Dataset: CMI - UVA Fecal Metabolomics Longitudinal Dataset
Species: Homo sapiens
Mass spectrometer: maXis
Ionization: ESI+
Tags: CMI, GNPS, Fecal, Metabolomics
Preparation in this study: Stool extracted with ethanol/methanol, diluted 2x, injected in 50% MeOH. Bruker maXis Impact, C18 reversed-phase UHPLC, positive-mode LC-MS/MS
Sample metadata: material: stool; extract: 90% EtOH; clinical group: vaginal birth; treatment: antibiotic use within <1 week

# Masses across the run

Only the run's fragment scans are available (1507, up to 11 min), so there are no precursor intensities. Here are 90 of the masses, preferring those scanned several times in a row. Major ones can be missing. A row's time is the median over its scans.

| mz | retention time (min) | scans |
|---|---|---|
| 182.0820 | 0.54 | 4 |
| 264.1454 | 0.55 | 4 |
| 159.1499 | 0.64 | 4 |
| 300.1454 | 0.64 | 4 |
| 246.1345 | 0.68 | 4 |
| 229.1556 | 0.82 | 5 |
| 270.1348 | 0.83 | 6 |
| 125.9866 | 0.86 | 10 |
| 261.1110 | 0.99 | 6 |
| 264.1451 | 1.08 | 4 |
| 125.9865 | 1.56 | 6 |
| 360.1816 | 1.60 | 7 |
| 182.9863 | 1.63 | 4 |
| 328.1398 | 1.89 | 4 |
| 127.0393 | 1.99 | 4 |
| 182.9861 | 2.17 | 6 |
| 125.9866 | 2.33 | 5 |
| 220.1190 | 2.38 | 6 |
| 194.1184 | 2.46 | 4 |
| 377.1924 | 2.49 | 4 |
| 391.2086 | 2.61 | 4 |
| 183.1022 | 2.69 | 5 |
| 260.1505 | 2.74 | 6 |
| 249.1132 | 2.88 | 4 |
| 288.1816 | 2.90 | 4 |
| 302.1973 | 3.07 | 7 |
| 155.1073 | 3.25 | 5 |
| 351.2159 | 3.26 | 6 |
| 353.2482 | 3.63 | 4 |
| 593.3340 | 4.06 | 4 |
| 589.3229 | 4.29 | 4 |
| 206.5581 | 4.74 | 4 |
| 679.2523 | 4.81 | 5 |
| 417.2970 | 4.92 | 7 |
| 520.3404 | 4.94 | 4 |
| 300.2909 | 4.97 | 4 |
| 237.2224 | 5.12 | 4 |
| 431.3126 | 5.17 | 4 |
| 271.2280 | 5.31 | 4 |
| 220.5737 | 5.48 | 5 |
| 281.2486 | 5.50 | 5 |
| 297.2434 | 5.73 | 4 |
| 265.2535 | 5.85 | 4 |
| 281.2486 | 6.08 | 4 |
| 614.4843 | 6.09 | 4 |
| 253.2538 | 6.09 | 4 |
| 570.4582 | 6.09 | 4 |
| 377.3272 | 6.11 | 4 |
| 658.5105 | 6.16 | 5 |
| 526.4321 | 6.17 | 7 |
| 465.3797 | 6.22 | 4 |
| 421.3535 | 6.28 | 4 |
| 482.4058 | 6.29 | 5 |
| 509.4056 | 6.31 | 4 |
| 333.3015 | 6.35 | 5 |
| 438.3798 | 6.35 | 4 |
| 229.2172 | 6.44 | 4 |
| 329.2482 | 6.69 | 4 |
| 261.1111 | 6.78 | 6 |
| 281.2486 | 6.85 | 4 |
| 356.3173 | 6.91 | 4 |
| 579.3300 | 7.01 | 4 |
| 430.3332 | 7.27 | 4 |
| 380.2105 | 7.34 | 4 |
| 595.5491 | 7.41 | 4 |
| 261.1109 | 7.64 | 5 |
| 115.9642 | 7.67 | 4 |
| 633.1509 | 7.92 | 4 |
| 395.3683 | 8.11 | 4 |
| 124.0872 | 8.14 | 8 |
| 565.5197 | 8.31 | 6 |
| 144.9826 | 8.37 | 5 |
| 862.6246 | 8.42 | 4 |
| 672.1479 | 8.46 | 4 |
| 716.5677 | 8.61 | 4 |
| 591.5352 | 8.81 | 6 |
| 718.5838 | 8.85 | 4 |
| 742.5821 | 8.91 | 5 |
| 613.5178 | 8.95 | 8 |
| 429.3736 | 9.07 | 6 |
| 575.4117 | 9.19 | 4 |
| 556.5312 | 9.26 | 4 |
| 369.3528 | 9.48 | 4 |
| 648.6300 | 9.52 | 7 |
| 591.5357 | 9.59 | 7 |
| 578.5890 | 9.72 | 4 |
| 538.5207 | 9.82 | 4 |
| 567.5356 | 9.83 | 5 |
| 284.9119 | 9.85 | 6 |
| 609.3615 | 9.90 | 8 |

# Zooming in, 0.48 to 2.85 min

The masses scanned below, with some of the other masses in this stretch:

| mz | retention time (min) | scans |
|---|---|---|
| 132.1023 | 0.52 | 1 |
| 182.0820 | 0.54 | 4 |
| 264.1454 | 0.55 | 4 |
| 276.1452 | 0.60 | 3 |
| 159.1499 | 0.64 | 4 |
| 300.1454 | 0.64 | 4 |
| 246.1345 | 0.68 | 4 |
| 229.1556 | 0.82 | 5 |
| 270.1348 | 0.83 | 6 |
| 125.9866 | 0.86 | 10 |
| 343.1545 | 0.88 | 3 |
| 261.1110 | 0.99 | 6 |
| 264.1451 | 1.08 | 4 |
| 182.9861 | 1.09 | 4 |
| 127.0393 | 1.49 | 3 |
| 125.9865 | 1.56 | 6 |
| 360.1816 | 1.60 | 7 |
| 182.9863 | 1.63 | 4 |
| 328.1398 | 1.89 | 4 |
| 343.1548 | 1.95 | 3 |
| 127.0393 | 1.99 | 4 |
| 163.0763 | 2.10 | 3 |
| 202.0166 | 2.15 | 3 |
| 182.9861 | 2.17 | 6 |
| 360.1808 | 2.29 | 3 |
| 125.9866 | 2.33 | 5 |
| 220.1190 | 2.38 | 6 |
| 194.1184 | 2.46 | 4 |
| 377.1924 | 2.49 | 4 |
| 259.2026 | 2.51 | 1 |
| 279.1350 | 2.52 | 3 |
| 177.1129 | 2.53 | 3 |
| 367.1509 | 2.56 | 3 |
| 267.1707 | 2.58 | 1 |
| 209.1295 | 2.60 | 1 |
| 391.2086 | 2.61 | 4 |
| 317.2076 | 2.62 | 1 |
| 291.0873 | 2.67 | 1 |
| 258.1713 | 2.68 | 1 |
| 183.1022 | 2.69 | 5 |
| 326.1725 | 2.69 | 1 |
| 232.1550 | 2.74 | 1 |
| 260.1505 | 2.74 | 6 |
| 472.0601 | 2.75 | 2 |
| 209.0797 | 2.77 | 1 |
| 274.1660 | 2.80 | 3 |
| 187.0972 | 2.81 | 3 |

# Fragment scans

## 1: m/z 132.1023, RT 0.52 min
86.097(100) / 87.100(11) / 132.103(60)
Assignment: [M+H]+ of C6H13NO2; a weak lead is Leucine, CC(C)CC(N)C(=O)O or something close to it. Likely class: Carboxylic acids and derivatives.
Fragment ions: 86.097 C5H12N+ loss of CH2O2; 132.103 C6H14NO2+ (precursor)

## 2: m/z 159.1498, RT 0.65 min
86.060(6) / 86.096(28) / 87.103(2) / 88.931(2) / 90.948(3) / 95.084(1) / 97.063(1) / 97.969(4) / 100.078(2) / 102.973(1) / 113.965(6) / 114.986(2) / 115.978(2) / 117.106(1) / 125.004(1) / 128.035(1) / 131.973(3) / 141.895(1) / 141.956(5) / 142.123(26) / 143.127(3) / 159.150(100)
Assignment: Tentatively C3:0 Cadaverine, CCC(=O)NCCCCCN (C8H18N2O, [M+H]+).
Possible structures for C8H18N2O [M+H]+ (probability): C3:0 Cadaverine, CCC(=O)NCCCCCN: 64%; none of these: 36%
Fragment ions: 86.060 C4H8NO+ loss of C4H11N; 86.096 C5H12N+ loss of C3H7NO; 142.123 C8H16NO+ loss of NH3; 159.150 C8H19N2O+ (precursor)

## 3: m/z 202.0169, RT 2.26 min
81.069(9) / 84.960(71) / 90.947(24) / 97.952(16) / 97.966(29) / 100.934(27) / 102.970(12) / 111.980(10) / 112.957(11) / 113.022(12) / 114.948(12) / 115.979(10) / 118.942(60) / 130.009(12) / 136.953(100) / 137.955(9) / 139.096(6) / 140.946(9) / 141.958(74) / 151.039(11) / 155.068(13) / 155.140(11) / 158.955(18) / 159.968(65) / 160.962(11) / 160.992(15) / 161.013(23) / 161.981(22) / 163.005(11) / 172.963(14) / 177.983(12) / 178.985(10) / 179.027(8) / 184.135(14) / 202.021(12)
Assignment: Reads as inorganic or metal-containing ion.

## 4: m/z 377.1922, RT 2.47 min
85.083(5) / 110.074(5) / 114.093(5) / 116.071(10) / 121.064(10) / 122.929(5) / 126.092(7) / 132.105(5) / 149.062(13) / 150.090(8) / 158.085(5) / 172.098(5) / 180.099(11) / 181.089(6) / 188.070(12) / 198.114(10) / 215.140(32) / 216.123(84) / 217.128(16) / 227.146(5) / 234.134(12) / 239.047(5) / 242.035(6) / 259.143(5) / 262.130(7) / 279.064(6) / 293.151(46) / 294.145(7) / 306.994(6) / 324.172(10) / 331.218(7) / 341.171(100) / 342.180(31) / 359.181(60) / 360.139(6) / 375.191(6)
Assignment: Likely formula C16H28N2O8 ([M+H]+, ion C16H29N2O8+). Likely class: Carboxylic acids and derivatives.
Possible structures for C16H28N2O8 [M+H]+ (probability): CC(C)C(NCC(=O)C(O)C(O)C(O)CO)C(=O)N1CCCC1C(=O)O (in silico): 11%; none of these: 89%
Fragment ions: 116.071 C5H10NO2+; 126.092 C7H12NO+; 188.070 C11H10NO2+; 215.140 C10H19N2O3+; 216.123 C10H18NO4+; 234.134 C10H20NO5+; 293.151 C15H21N2O4+; 341.171 C16H25N2O6+ loss of 2 H2O; 342.180 C16H26N2O6+•; 359.181 C16H27N2O7+ loss of H2O

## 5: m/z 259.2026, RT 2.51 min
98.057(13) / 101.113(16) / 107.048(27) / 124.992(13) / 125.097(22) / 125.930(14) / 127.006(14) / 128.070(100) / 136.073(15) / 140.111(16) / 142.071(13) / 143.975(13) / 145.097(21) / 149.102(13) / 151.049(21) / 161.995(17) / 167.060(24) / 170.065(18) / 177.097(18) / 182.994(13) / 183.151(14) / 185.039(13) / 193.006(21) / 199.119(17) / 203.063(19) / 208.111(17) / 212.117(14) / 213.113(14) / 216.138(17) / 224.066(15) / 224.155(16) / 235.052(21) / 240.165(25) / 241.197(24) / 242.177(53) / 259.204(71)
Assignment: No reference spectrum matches. No confident formula. Losses from the precursor: NH3 to 242.177. By mass alone: 145.097 C6H13N2O2+.

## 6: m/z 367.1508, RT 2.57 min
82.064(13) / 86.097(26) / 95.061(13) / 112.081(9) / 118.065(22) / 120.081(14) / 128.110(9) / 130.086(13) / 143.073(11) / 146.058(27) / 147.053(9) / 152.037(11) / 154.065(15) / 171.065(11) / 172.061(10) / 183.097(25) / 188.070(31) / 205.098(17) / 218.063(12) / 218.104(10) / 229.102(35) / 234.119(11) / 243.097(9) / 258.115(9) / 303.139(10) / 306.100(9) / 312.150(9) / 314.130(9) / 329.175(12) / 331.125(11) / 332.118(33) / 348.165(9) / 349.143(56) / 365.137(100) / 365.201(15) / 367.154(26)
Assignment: Tentative composition C17H23N2O7+. A better scan would help confirm this.

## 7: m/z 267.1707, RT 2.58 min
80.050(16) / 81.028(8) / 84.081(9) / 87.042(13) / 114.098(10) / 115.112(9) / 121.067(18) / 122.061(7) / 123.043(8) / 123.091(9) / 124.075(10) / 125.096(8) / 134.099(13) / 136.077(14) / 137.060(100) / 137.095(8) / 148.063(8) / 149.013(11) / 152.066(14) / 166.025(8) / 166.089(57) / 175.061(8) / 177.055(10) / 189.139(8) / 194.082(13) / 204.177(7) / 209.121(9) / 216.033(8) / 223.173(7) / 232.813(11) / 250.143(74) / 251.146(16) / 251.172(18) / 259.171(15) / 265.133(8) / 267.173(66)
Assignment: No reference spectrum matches. No confident formula. Losses from the precursor: NH3 to 250.143. By mass alone: 137.060 C8H9O2+, 125.096 C8H13O+, 115.112 C7H15O+, 84.081 C5H10N+, 80.050 C5H6N+.

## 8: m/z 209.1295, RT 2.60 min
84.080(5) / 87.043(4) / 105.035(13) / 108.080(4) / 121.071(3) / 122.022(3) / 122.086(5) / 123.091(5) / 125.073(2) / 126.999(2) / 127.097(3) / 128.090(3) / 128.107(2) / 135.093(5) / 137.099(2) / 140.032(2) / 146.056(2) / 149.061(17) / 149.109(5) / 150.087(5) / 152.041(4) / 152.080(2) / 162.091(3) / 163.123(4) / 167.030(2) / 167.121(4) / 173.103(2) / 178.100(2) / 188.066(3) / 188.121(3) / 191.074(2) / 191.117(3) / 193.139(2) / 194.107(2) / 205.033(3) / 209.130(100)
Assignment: Tentative composition C11H17N2O2+.

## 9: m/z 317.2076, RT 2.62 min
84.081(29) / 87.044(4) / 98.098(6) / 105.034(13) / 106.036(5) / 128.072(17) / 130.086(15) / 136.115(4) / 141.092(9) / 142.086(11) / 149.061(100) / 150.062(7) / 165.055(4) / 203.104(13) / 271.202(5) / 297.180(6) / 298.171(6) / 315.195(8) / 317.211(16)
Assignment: Tentative composition C15H29N2O5+. The call may need more than this one scan.
Fragment ions: 84.081 C5H10N+; 87.044 C4H7O2+; 105.034 C7H5O+; 130.086 C6H12NO2+; 141.092 C8H13O2+; 142.086 C7H12NO2+; 149.061 C9H9O2+; 165.055 C9H9O3+; 271.202 C14H27N2O3+ loss of CH2O2; 317.211 C15H29N2O5+ (precursor)

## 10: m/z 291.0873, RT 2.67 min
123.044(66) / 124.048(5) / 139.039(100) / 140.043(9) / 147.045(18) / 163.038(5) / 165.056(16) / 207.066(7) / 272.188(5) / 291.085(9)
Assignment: [M+H]+, C15H14O6, Oc1cc(O)c2c(c1)OC(c1ccc(O)c(O)c1)C(O)C2, epicatechin [level 2] Ambiguous: 3`,4,4`,5,7-Pentahydroxyflavan (Oc1cc(O)c2c(c1)OC(c1ccc(O)c(O)c1)CC2O) fits too. Class: Phenylpropanoids and polyketides / Flavonoids.
Fragment ions: 123.044 C7H7O2+; 139.039 C7H7O3+; 147.045 C9H7O2+; 163.038 C9H7O3+; 165.056 C9H9O3+; 207.066 C11H11O4+ loss of C4H4O2; 291.085 C15H15O6+ (precursor)

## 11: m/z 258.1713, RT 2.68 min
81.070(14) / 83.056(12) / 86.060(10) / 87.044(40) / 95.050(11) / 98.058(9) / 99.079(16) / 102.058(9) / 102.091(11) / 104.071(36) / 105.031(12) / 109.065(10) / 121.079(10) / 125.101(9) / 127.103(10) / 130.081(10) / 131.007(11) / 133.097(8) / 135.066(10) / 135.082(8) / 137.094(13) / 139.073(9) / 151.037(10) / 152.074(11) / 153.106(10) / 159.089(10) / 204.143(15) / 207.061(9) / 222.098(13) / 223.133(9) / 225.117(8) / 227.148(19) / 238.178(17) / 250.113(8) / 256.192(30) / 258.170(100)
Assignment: Tentative composition C13H24NO4+.

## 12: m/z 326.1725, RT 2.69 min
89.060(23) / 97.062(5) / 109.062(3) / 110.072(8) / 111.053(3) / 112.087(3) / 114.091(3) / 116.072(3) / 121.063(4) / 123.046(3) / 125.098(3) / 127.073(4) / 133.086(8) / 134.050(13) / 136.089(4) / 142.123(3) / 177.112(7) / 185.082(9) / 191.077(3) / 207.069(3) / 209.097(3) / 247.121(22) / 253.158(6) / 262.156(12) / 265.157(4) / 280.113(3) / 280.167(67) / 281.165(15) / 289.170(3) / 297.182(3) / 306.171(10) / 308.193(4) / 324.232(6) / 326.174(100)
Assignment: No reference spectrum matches. Tentative formulas, best first: C15H24N3O5+, score 0.78. If right, neutral C15H23N3O5, [M+H]+. Assuming C15H24N3O5+: assigned ions: 280.167 C14H22N3O3+, 262.156 C14H20N3O2+, 185.082 C9H13O4+, 177.112 C8H17O4+, 142.123 C8H16NO+, 133.086 C6H13O3+, 114.091 C6H12NO+, 112.087 C5H10N3+, 110.072 C5H8N3+, 89.060 C4H9O2+. Losses from the precursor: CH2O2 to 280.167, CH2O2 + H2O to 262.156.

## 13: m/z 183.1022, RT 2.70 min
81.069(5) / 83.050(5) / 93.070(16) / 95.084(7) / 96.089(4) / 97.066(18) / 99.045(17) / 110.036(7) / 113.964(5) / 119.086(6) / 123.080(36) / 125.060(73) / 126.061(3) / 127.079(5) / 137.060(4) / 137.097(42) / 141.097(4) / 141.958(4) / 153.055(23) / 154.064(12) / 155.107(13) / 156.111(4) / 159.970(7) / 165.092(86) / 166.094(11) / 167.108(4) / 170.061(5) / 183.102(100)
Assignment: Composition C10H15O3+; not identified further.
Fragment ions: 81.069 C6H9+; 93.070 C7H9+ loss of C3H6O3; 99.045 C5H7O2+ loss of C5H8O; 119.086 C9H11+ loss of CH2O2 + H2O; 123.080 C8H11O+ loss of C2H4O2; 125.060 C7H9O2+ loss of C3H6O; 137.060 C8H9O2+ loss of C2H6O; 137.097 C9H13O+ loss of CH2O2; 153.055 C8H9O3+ loss of C2H6; 155.107 C9H15O2+ loss of CO; 165.092 C10H13O2+ loss of H2O; 183.102 C10H15O3+ (precursor)

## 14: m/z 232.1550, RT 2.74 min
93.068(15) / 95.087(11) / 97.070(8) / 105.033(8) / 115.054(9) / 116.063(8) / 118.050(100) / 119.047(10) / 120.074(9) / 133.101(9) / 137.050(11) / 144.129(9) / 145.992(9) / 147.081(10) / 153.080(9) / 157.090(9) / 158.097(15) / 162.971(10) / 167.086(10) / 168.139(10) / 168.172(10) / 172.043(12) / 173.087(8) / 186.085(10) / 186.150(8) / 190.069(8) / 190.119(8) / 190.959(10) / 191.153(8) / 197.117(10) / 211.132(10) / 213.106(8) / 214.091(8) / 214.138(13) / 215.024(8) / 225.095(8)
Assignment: Composition C11H22NO4+; not identified further.
Fragment ions: 105.033 C7H5O+; 115.054 C9H7+; 118.050 C4H8NO3+; 133.101 C10H13+; 147.081 C10H11O+; 168.139 C10H18NO+ loss of CH2O2 + H2O; 186.150 C10H20NO2+ loss of CH2O2; 197.117 C11H17O3+ loss of H2O + NH3

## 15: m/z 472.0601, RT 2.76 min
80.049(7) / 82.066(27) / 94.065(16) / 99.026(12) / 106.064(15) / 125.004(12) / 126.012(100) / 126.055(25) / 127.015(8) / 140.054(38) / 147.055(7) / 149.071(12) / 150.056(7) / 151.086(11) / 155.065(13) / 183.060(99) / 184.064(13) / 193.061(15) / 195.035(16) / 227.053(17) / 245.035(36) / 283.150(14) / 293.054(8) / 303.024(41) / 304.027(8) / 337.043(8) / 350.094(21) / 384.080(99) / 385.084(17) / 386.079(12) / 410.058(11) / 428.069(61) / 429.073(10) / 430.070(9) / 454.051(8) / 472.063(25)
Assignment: Likely formula C16H17N5O8S2 ([M+H]+, ion C16H18N5O8S2+).
Possible structures for C16H17N5O8S2 [M+H]+ (probability): CC=C1CSC(C(NC(=O)C(=NOCC(=O)O)c2csc(N)n2)C(=O)O)N=C1C(=O)O: 11%; CC1OC(=O)C2=C1CSC(C(NC(=O)C(=NOCC(=O)O)c1csc(N)n1)C(=O)O)N2: 3%; none of these: 86%
Fragment ions: 80.049 C5H6N+; 82.066 C5H8N+; 94.065 C6H8N+; 99.026 C5H7S+; 125.004 C4H3N3S+•; 126.012 C4H4N3S+; 126.055 C6H8NO2+; 140.054 C7H10NS+; 147.055 C8H7N2O+; 149.071 C8H9N2O+; 155.065 C7H11N2S+; 183.060 C8H11N2OS+; 193.061 C9H9N2O3+; 195.035 C7H7N4OS+; 293.054 C12H13N4OS2+; 384.080 C14H18N5O4S2+ loss of C2O4; 386.079 C15H18N2O8S+•; 410.058 C15H16N5O5S2+ loss of CH2O3; 428.069 C15H18N5O6S2+ loss of CO2; 472.063 C16H18N5O8S2+ (precursor)

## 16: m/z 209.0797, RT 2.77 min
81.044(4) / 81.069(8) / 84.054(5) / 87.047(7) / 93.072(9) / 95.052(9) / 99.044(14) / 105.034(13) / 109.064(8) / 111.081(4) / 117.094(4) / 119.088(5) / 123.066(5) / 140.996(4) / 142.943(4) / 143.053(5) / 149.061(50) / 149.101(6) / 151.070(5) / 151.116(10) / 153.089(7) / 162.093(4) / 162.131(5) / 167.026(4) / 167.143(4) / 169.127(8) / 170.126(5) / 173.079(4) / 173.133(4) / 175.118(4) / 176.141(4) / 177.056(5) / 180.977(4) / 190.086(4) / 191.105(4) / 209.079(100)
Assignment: Tentative composition C9H14NaO4+. A better scan would help confirm this.
Fragment ions: 99.044 C5H7O2+; 105.034 C7H5O+; 109.064 C7H9O+; 111.081 C7H11O+ loss of C2H3NaO3; 123.066 C4H11O4+ loss of C5H3Na; 149.061 C9H9O2+; 153.089 C7H14NaO2+ loss of C2O2; 209.079 C9H14NaO4+ (precursor)

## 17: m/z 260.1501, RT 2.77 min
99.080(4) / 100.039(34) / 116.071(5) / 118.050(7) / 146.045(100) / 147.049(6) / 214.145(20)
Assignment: Likely formula C12H21NO5 ([M+H]+, ion C12H22NO5+). Likely class: Carboxylic acids and derivatives.
Possible structures for C12H21NO5 [M+H]+ (probability): CCCCCC(=O)CC(NC(C)C(=O)O)C(=O)O (in silico): 20%; none of these: 80%
Fragment ions: 99.080 C6H11O+; 100.039 C4H6NO2+; 116.071 C5H10NO2+; 118.050 C4H8NO3+; 146.045 C5H8NO4+; 214.145 C11H20NO3+ loss of CH2O2

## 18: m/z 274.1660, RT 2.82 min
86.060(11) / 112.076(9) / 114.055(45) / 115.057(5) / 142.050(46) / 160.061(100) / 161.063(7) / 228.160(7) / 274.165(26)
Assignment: Likely formula C13H23NO5 ([M+H]+, ion C13H24NO5+). Likely class: Carboxylic acids and derivatives.
Possible structures for C13H23NO5 [M+H]+ (probability): CCCCCC(=O)CC(NCCCC(=O)O)C(=O)O (in silico): 21%; none of these: 79%
Fragment ions: 86.060 C4H8NO+; 112.076 C6H10NO+; 114.055 C5H8NO2+; 142.050 C6H8NO3+; 160.061 C6H10NO4+; 228.160 C12H22NO3+ loss of CH2O2; 274.165 C13H24NO5+ (precursor)

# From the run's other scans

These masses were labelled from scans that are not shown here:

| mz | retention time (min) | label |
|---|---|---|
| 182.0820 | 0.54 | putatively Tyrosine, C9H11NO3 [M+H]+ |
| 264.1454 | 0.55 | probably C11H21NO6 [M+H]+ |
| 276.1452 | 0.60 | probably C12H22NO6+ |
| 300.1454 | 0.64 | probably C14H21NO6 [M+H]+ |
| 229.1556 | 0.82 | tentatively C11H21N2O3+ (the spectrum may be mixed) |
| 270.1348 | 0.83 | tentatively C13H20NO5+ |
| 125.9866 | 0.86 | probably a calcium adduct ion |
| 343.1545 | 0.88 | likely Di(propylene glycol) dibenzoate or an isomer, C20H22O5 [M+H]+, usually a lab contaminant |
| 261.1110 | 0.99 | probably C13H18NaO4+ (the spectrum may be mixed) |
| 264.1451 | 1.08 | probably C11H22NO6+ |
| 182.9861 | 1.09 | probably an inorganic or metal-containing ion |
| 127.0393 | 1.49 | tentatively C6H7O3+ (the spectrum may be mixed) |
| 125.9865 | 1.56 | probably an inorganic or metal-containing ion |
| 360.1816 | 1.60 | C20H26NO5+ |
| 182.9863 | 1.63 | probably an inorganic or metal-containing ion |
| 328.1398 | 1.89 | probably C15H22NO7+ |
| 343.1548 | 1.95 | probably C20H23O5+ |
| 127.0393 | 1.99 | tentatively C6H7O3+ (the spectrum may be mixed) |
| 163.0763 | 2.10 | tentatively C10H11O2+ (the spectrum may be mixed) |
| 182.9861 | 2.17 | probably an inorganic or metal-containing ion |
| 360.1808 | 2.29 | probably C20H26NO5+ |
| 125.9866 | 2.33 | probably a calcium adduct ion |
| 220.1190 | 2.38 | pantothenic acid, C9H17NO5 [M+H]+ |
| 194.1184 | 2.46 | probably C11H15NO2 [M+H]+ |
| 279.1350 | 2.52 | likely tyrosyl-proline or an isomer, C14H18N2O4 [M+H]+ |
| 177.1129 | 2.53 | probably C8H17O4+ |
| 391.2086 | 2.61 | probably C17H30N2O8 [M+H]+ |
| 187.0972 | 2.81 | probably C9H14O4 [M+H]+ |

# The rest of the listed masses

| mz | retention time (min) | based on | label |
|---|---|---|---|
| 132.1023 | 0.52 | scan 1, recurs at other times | tentatively Leucine or an isomer, C6H13NO2 [M+H]+ (perhaps background, or a peak's tail) |
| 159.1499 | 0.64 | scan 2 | tentatively C3:0 Cadaverine, C8H18N2O [M+H]+ |
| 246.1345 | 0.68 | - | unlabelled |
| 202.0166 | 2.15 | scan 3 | probably an inorganic or metal-containing ion |
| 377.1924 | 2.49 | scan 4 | probably C16H28N2O8 [M+H]+ |
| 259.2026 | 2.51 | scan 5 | unlabelled |
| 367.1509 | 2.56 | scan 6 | tentatively C17H23N2O7+ |
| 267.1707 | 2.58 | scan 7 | unlabelled |
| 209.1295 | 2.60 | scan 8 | tentatively C11H17N2O2+ |
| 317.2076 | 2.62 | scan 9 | tentatively C15H29N2O5+ |
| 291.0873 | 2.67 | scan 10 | putatively epicatechin or an isomer, C15H14O6 [M+H]+ |
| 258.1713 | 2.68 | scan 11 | tentatively C13H24NO4+ |
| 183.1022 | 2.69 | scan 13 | C10H15O3+ |
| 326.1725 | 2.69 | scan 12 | unlabelled |
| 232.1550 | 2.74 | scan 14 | C11H22NO4+ |
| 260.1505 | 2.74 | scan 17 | probably C12H21NO5 [M+H]+ |
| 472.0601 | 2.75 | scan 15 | probably C16H17N5O8S2 [M+H]+ |
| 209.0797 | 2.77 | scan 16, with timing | probably [M+Na]+ of the molecule that gives 187.0972 (C9H14O4) |
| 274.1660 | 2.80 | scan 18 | probably C13H23NO5 [M+H]+ |

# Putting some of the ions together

- At 2.81 min, 2 masses probably come from one molecule, C9H14O4: 187.0972 [M+H]+ and 209.0797 [M+Na]+.